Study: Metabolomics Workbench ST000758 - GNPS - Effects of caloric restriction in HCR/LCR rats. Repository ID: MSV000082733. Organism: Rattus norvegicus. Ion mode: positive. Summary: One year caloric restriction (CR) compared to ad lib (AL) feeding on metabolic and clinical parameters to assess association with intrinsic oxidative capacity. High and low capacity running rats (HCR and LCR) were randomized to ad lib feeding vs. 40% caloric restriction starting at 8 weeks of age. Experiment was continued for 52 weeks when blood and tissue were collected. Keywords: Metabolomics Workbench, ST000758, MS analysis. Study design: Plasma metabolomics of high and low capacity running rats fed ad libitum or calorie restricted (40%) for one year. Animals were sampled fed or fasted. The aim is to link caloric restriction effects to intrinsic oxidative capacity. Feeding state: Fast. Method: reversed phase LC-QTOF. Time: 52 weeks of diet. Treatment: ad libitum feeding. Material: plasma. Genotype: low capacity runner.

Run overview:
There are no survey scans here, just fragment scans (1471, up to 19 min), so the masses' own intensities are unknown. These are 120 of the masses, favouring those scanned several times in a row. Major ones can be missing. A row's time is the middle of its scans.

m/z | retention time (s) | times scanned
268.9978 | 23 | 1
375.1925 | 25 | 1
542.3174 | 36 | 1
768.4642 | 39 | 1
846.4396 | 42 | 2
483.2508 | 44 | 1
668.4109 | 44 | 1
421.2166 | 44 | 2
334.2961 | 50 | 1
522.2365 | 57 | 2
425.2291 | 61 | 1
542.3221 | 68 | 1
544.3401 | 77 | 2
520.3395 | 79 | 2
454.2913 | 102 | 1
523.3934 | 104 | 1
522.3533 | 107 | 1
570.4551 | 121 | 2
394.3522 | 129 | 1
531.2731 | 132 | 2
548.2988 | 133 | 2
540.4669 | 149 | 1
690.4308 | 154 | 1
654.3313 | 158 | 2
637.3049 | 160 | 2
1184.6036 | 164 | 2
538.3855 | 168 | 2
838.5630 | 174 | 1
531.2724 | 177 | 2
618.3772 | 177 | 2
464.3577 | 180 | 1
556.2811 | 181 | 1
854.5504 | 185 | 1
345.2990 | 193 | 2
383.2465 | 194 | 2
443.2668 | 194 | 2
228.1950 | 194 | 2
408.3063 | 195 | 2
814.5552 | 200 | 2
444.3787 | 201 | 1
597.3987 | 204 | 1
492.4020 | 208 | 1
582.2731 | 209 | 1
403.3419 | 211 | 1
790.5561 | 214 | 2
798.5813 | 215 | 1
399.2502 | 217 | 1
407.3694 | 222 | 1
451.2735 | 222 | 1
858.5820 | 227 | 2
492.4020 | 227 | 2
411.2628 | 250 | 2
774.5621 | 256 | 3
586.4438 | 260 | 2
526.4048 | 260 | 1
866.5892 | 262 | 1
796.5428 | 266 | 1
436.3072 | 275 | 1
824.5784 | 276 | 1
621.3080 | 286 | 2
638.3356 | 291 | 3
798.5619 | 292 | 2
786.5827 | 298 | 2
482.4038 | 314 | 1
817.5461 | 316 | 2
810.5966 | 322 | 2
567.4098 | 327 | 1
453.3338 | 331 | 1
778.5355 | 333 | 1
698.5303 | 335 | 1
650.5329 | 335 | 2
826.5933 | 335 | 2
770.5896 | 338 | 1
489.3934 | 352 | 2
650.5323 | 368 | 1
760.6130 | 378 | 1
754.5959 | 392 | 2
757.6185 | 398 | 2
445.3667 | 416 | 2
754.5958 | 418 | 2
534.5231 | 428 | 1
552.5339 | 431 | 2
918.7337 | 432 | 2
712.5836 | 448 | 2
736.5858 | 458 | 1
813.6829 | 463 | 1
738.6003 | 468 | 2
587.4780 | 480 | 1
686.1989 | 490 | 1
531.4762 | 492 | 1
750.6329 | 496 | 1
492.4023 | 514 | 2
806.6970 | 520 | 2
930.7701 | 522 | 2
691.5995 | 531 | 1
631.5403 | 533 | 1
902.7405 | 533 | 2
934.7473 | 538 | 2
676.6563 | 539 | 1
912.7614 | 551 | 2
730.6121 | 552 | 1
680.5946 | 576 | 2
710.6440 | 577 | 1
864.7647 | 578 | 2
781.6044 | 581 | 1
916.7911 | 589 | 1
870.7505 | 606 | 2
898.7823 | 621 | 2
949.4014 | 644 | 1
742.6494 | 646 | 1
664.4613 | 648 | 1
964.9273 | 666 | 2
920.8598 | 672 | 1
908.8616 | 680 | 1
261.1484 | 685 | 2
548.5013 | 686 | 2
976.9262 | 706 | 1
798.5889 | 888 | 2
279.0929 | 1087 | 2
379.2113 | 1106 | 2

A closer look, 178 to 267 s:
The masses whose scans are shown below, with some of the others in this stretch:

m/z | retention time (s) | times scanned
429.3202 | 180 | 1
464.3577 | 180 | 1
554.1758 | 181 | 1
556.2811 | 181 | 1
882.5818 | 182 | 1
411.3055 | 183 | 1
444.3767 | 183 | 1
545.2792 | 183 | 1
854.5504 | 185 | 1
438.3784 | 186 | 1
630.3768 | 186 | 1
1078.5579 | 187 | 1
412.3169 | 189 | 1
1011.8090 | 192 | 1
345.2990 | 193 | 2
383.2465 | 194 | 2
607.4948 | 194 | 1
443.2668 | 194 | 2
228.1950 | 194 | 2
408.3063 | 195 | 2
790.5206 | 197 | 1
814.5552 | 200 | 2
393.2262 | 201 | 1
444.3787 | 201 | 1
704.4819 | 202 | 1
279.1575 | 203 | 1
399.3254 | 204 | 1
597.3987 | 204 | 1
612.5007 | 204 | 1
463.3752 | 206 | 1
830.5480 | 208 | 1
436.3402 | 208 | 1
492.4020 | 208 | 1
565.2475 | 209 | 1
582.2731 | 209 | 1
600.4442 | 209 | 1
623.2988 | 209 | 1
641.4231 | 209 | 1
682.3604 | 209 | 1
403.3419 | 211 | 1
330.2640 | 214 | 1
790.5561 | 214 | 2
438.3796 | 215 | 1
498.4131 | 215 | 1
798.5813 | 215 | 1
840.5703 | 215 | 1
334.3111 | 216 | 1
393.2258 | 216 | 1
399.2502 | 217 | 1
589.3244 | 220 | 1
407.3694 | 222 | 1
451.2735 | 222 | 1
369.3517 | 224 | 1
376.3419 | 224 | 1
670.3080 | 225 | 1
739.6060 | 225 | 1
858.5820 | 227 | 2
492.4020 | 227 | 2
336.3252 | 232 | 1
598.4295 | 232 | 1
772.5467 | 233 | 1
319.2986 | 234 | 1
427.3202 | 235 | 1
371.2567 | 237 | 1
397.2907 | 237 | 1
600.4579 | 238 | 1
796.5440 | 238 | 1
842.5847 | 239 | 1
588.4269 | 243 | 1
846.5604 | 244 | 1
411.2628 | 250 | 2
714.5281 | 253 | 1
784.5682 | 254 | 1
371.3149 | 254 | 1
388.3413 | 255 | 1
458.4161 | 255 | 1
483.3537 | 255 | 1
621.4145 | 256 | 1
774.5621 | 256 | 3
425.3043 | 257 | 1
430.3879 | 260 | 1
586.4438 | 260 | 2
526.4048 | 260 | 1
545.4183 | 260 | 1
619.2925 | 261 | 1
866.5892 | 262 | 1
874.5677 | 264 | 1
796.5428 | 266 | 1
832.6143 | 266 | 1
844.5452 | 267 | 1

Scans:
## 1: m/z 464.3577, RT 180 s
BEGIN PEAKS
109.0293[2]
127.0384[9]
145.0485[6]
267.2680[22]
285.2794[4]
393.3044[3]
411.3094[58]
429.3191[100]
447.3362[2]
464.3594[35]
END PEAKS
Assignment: Likely formula C24H46O7 ([M+NH4]+, ion C24H50NO7+).
Ranked candidates for C24H46O7 [M+NH4]+: 0.21 CCCCCCCCCCCCCCCCCC(=O)OCC1OC(O)C(O)C(O)C1O; 0.05 CCCCCCCCCCCCCCCCCC(=O)OC1C(O)OC(CO)C(O)C1O; 0.04 CCCCCCCCCCCCCCCCCC(=O)OC1C(O)C(O)OC(CO)C1O; 0.04 CCCCCCCCCCCCCCCCCC(=O)OC1C(O)C(O)C(O)C(O)C1O; 0.03 CCCCCCCCCCCCCCCCCC(=O)OCC(O)C(O)C(O)C(O)C=O; 0.63 none of these
Peak formulas, by exact mass: 464.3594 C24H50NO7+ (precursor); 429.3191 C24H45O6+ (H2O + NH3 lost); 411.3094 C24H43O5+ (2 H2O + NH3 lost); 267.2680 C18H35O+; 145.0485 C6H9O4+; 127.0384 C6H7O3+

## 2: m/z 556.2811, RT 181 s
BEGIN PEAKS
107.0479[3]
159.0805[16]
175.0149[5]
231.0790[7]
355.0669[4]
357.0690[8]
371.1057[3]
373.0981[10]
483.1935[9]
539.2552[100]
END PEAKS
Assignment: Ranked ion formulas (unconfirmed): C30H42N3O5S+, score 0.14. Mass differences fit NH3 to 539.2552.

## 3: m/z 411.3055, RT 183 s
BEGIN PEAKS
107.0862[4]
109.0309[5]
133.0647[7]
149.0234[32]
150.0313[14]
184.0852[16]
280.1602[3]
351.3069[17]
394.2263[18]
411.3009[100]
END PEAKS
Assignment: Fragments with one fitting formula: 107.0862 C8H11+.

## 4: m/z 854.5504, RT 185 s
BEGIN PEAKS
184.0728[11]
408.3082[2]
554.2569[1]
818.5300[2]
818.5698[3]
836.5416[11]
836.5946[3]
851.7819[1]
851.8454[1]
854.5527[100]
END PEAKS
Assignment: Best ion formula, uncertain: C46H81NO11P+.
Peak formulas, by exact mass: 854.5527 C46H81NO11P+ (precursor); 836.5416 C46H79NO10P+ (H2O lost); 818.5300 C46H77NO9P+ (2 H2O lost); 184.0728 C5H15NO4P+

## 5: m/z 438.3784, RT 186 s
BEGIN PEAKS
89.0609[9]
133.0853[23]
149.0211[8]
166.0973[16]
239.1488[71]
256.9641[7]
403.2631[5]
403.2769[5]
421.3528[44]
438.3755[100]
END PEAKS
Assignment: Likely formula C23H48O6 ([M+NH4]+, ion C23H52NO6+).
Ranked candidates for C23H48O6 [M+NH4]+: 0.20 2-[2-[2-[2-(2-tridecoxyethoxy)ethoxy]ethoxy]ethoxy]ethanol, CCCCCCCCCCCCCOCCOCCOCCOCCOCCO; 0.08 CCCCCCCCCCCC(C)OCCOCCOCCOCCOCCO (in silico); 0.03 CC(C)CC(C)CCCC(C)CCOCCOCCOCCOCCOCCO; 0.69 none of these
Peak formulas, by exact mass: 438.3755 C23H52NO6+ (precursor); 421.3528 C23H49O6+ (NH3 lost); 239.1488 C10H23O6+

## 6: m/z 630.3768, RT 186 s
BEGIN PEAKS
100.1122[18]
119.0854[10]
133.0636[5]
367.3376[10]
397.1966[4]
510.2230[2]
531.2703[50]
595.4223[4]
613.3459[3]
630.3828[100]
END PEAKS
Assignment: Fragments with one fitting formula: 119.0854 C9H11+, 100.1122 C6H14N+.

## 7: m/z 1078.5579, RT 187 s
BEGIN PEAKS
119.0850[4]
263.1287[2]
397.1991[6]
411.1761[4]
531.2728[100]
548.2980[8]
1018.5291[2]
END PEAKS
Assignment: Best ion formula, uncertain: C66H80NO12+. This ion alone may not settle the call. Much of the strong signal is not assigned to this ion.

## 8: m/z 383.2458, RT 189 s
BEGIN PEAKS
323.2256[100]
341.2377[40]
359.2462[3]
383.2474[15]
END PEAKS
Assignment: Ranked ion formulas (unconfirmed): C19H35N4O2S+, score 0.08. Mass differences fit C2H2O to 341.2377, C2H4O2 to 323.2256.

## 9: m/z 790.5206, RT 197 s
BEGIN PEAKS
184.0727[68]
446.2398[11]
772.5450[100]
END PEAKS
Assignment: Best ion formula, uncertain: C41H77NO11P+.

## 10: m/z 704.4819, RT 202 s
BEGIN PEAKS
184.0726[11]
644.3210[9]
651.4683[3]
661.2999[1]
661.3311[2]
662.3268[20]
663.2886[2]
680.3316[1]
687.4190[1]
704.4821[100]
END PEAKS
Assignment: Best ion formula, uncertain: C37H71NO9P+. This scan alone may not settle the call.

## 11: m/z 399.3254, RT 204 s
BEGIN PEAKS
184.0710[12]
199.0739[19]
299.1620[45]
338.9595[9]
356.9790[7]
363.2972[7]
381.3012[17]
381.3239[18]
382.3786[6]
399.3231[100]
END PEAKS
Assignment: No annotation.

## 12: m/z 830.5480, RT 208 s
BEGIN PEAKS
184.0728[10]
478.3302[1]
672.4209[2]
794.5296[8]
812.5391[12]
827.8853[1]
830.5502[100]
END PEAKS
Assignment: Mass differences fit H2O to 812.5391, 2 H2O to 794.5296.

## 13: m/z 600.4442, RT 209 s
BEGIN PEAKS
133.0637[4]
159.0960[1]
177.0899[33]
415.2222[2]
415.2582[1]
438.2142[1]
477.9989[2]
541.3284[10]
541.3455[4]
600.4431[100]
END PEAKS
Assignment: Ranked ion formulas (unconfirmed): C33H62NO8+, score 0.12.

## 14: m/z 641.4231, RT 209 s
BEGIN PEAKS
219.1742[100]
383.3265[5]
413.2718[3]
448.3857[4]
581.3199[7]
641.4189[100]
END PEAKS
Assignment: No confident match or formula.

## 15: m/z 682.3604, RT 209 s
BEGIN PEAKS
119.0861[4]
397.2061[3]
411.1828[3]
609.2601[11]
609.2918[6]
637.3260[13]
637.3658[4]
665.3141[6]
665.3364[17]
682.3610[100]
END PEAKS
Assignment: Ranked ion formulas (unconfirmed): C44H48N3O4+, score 0.35; C42H49N3NaO4+, score 0.17. Mass differences fit NH3 to 665.3364. Fragments with one fitting formula: 119.0861 C9H11+.

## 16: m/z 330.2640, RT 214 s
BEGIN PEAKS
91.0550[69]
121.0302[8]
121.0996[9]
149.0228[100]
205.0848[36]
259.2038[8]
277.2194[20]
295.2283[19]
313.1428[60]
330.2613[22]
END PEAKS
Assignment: The ion is C18H36NO4+.

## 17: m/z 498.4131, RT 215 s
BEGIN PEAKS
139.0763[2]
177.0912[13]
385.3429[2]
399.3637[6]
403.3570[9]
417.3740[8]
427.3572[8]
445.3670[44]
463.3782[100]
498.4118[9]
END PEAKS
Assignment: Likely formula C29H52O5 ([M+NH4]+, ion C29H56NO5+).
Peak formulas, by exact mass: 498.4118 C29H56NO5+ (precursor); 463.3782 C29H51O4+ (H2O + NH3 lost); 445.3670 C29H49O3+ (2 H2O + NH3 lost); 427.3572 C29H47O2+; 417.3740 C28H49O2+; 403.3570 C27H47O2+; 399.3637 C28H47O+; 177.0912 C11H13O2+

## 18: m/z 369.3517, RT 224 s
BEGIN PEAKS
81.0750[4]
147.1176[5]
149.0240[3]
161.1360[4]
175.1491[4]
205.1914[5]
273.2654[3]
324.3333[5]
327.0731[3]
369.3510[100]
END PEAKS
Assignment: Best ion formula, uncertain: C27H45+.

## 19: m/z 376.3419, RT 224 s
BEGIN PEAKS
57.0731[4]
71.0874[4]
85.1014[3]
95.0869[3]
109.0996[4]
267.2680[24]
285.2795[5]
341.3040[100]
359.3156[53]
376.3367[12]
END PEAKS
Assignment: Likely formula C21H42O4 ([M+NH4]+, ion C21H46NO4+).
Peak formulas, by exact mass: 359.3156 C21H43O4+ (NH3 lost); 341.3040 C21H41O3+ (H2O + NH3 lost); 285.2795 C18H37O2+ (C3H9NO2 lost); 267.2680 C18H35O+

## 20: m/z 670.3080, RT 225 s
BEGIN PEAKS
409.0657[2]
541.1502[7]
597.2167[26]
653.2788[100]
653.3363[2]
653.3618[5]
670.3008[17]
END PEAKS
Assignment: Ranked ion formulas (unconfirmed): C36H46ClFN3O6+, score 0.10; C35H45FN3O9+, score 0.10.

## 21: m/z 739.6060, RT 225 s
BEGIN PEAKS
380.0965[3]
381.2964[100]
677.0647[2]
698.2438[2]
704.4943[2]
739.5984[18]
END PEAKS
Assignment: Appears at about the same time as scan 19, and the two masses fit one molecule, C21H42O4, as [M+NH4]+ there and [2M+Na]+ here. The ion is then C42H84NaO8+.
Peak formulas, by exact mass: 739.5984 C42H84NaO8+ (precursor); 381.2964 C21H42NaO4+

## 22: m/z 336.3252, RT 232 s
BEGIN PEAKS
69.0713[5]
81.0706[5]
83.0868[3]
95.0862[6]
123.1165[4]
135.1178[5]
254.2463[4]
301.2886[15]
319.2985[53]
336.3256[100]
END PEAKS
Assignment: The ion is C22H42NO+.
Peak formulas, by exact mass: 336.3256 C22H42NO+ (precursor); 319.2985 C22H39O+ (NH3 lost); 301.2886 C22H37+ (H2O + NH3 lost); 254.2463 C16H32NO+ (C6H10 lost); 135.1178 C10H15+; 123.1165 C9H15+; 95.0862 C7H11+; 81.0706 C6H9+

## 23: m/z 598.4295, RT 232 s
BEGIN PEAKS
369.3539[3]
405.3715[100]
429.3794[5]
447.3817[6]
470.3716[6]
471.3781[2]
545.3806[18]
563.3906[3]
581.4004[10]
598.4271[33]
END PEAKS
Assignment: Likely formula C33H56O8 ([M+NH4]+, ion C33H60NO8+).
Ranked candidates for C33H56O8 [M+NH4]+: 0.21 CCCCCCCCCCCCCCCCCCCCCc1cc(O)cc(OC2OC(C(=O)O)C(O)C(O)C2O)c1 (in silico); 0.79 none of these
Peak formulas, by exact mass: 598.4271 C33H60NO8+ (precursor); 545.3806 C33H53O6+ (2 H2O + NH3 lost); 447.3817 C29H51O3+; 405.3715 C27H49O2+

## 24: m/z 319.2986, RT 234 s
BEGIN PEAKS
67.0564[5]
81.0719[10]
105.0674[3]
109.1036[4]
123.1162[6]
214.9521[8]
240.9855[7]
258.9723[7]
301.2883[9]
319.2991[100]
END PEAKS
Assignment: Best ion formula, uncertain: C22H39O+. This scan alone may not settle the call.

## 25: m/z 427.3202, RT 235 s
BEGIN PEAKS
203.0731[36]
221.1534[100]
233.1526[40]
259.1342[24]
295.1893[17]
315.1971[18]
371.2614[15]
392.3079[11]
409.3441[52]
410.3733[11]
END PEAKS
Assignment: Best ion formula, uncertain: C28H43O3+.
Peak formulas, by exact mass: 392.3079 C28H40O+•; 315.1971 C20H27O3+; 259.1342 C16H19O3+; 233.1526 C15H21O2+; 221.1534 C14H21O2+

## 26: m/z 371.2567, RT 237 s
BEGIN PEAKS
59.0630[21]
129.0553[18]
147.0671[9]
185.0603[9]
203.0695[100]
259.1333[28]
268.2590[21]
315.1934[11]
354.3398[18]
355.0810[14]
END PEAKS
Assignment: Likely formula C24H34O3 ([M+H]+, ion C24H35O3+).
Peak formulas, by exact mass: 315.1934 C20H27O3+ (C4H8 lost); 259.1333 C16H19O3+; 203.0695 C12H11O3+; 185.0603 C12H9O2+; 129.0553 C6H9O3+

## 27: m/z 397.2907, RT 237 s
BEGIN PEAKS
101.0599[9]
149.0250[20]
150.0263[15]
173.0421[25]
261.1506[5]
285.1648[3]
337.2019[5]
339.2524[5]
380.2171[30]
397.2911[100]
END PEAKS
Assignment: Best ion formula, uncertain: C21H42NaO5+.

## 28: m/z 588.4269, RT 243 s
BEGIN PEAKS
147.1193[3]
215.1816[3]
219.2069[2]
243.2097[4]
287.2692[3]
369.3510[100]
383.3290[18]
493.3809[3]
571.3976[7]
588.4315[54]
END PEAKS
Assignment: No annotation.

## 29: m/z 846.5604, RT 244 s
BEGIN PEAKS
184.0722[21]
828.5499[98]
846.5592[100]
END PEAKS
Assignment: Best ion formula, uncertain: C46H82NNaO9P+. This ion alone may not settle the call.
Peak formulas, by exact mass: 846.5592 C46H82NNaO9P+ (precursor); 828.5499 C46H80NNaO8P+ (H2O lost)

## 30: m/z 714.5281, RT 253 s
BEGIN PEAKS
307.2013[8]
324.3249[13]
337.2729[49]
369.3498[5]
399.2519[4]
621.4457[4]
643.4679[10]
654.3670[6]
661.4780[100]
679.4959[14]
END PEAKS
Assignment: Best ion formula, uncertain: C43H72NO7+. This scan alone may not settle the call.
Peak formulas, by exact mass: 679.4959 C43H67O6+ (H2O + NH3 lost); 661.4780 C43H65O5+ (2 H2O + NH3 lost); 643.4679 C43H63O4+; 399.2519 C25H35O4+; 369.3498 C27H45+; 337.2729 C21H37O3+; 324.3249 C21H42NO+

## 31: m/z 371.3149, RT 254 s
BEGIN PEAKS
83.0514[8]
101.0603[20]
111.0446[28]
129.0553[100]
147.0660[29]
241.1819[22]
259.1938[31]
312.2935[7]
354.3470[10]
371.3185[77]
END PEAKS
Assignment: Tentatively Di(2-ethylhexyl) adipate, CCCCC(CC)COC(=O)CCCCC(=O)OCC(CC)CCCC (C22H42O4, [M+H]+). Likely class: Fatty Acyls. This scan alone may not settle the call.
Ranked candidates for C22H42O4 [M+H]+: 0.66 Di(2-ethylhexyl) adipate, CCCCC(CC)COC(=O)CCCCC(=O)OCC(CC)CCCC; 0.04 bis(2,2,4-trimethylpentyl) hexanedioate, CC(C)CC(C)(C)COC(=O)CCCCC(=O)OCC(C)(C)CC(C)C; 0.03 Dioctyl adipate, CCCCCCCCOC(=O)CCCCC(=O)OCCCCCCCC; 0.27 none of these
Peak formulas, by exact mass: 371.3185 C22H43O4+ (precursor); 147.0660 C6H11O4+; 129.0553 C6H9O3+; 111.0446 C6H7O2+; 101.0603 C5H9O2+

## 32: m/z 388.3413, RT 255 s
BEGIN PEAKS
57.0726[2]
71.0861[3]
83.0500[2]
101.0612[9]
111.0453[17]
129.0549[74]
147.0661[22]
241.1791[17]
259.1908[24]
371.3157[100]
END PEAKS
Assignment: Comes out with scan 31, and together they fit one molecule, C22H42O4, as [M+H]+ there and [M+NH4]+ here. So this ion is probably C22H46NO4+.
Peak formulas, by exact mass: 371.3157 C22H43O4+ (NH3 lost); 259.1908 C14H27O4+; 147.0661 C6H11O4+; 129.0549 C6H9O3+; 111.0453 C6H7O2+

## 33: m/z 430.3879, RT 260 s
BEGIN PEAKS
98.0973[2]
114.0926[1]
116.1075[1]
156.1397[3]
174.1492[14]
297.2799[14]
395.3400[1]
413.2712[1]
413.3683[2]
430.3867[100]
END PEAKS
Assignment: Likely formula C25H51NO4 ([M+H]+, ion C25H52NO4+).
Ranked candidates for C25H51NO4 [M+H]+: 0.17 CCCCCCCCCCCCCCCC(=O)OC(C)CN(CC(C)O)CC(C)O (in silico); 0.83 none of these
Peak formulas, by exact mass: 430.3867 C25H52NO4+ (precursor); 297.2799 C19H37O2+; 174.1492 C9H20NO2+; 116.1075 C6H14NO+; 114.0926 C6H12NO+; 98.0973 C6H12N+

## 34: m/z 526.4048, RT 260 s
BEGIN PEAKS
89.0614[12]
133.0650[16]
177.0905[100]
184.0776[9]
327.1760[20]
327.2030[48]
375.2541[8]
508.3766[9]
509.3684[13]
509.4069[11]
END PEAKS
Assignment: Ranked ion formulas (unconfirmed): C30H56NO6+, score 0.08.

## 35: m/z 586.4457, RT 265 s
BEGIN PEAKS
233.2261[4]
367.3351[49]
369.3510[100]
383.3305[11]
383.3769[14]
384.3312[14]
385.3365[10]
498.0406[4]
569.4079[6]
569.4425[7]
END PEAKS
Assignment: Best ion formula, uncertain: C36H60NO5+. This scan alone may not settle the call.
Ranked candidates: 0.11 CC(C)CCCC(C)C1CCC2C3CC=C4CC(OC(=O)CNC(=O)CCCCCC(=O)O)CCC4(C)C3CCC12C as [M+H]+; 0.07 CC(C)CCCC(C)C1CCC2C3CC=C4CC(OC(=O)CCC(=O)OCC(=O)NC(C)C)CCC4(C)C3CCC12C as [M+H]+; 0.03 C=C(C)C1CCC2(C=O)CCC3(C)C(CCC4C5(C)CCC(OC(=O)CC(C)(C)C(=O)O)C(C)(C)C5CCC43C)C12 as [M+NH4]+; 0.03 CC(C)=C(C)C(=O)OC1CC(C)(C)CC2C3=CCC4C5(C)CCC(O)C(C)(C)C5CCC4(C)C3(C)CCC12C(=O)O as [M+NH4]+; 0.76 none of these
Peak formulas, by exact mass: 385.3365 C26H43NO+•; 383.3305 C27H43O+; 369.3510 C27H45+; 367.3351 C27H43+

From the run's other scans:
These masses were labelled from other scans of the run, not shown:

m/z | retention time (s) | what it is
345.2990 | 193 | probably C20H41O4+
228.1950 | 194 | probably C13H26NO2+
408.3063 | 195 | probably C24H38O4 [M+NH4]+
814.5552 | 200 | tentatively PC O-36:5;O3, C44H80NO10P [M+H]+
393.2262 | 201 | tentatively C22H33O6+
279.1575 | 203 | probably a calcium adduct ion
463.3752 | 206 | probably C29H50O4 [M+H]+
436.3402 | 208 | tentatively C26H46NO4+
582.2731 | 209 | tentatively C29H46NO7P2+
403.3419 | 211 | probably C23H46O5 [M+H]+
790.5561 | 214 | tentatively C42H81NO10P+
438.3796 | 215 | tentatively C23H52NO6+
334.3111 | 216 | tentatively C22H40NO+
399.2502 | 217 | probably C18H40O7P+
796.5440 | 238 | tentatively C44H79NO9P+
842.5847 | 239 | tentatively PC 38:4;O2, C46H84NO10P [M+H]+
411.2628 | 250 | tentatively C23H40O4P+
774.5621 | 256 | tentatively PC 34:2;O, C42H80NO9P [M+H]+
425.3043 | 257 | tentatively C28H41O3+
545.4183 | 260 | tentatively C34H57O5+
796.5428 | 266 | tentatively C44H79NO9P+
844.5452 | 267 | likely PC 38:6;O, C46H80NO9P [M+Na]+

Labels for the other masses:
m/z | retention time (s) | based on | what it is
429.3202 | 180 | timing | probably [M+H-H2O]+ of the molecule that gives 464.3577 (C24H46O7)
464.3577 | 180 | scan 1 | probably C24H46O7 [M+NH4]+
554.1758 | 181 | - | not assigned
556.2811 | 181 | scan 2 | not assigned
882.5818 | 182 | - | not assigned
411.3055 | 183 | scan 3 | not assigned
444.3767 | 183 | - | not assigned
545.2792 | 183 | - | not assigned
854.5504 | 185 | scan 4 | tentatively C46H81NO11P+
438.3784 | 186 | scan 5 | probably C23H48O6 [M+NH4]+
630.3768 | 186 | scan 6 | not assigned
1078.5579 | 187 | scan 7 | tentatively C66H80NO12+ (the spectrum may be mixed)
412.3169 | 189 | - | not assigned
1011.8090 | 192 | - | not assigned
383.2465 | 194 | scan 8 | not assigned
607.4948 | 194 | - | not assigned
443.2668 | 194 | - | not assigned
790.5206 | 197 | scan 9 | tentatively C41H77NO11P+
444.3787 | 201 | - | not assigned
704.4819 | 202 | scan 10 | tentatively C37H71NO9P+
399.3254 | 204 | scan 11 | not assigned
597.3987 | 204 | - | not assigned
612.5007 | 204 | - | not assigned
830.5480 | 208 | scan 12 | not assigned
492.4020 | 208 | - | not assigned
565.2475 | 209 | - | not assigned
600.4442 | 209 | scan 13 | not assigned
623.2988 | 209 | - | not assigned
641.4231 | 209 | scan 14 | not assigned
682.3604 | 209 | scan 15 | not assigned
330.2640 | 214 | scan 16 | probably C18H36NO4+
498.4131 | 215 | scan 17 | probably C29H52O5 [M+NH4]+
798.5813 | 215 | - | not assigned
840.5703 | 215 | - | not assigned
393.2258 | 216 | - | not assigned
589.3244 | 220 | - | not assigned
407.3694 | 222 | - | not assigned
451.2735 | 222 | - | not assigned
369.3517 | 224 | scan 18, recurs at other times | tentatively C27H45+ (perhaps background, or a peak's tail)
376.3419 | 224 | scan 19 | probably C21H42O4 [M+NH4]+
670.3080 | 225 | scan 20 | not assigned
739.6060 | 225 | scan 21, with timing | probably [2M+Na]+ of the molecule that gives 376.3419 (C21H42O4)
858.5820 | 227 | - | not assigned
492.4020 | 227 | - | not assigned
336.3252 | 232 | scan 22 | C22H42NO+
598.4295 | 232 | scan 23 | probably C33H56O8 [M+NH4]+
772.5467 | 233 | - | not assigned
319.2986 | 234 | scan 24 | tentatively C22H39O+
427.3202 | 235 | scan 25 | tentatively C28H43O3+
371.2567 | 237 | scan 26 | probably C24H34O3 [M+H]+
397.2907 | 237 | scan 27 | tentatively C21H42NaO5+
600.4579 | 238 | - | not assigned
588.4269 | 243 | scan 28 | not assigned
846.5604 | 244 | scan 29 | tentatively C46H82NNaO9P+
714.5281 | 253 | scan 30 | tentatively C43H72NO7+
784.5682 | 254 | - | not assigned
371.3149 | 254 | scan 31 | tentatively Di(2-ethylhexyl) adipate, C22H42O4 [M+H]+, usually a lab contaminant
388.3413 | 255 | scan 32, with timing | probably [M+NH4]+ of the molecule that gives 371.3149 (tentatively Di(2-ethylhexyl) adipate), usually a lab contaminant
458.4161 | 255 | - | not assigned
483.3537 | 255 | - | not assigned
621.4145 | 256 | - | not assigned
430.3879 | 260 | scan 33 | probably C25H51NO4 [M+H]+
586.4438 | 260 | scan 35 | tentatively C36H60NO5+
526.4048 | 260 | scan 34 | not assigned
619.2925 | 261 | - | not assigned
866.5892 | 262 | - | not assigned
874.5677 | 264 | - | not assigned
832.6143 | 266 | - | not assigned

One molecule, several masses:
- At 180 s, 2 masses probably come from one molecule, C24H46O7: 464.3577 [M+NH4]+ and 429.3202 [M+H-H2O]+.
- At 224 s, 2 masses probably come from one molecule, C21H42O4: 376.3419 [M+NH4]+ and 739.6060 [2M+Na]+.
- At 254 s, 2 masses probably come from one molecule, tentatively Di(2-ethylhexyl) adipate (C22H42O4), usually a lab contaminant: 371.3149 [M+H]+ and 388.3413 [M+NH4]+.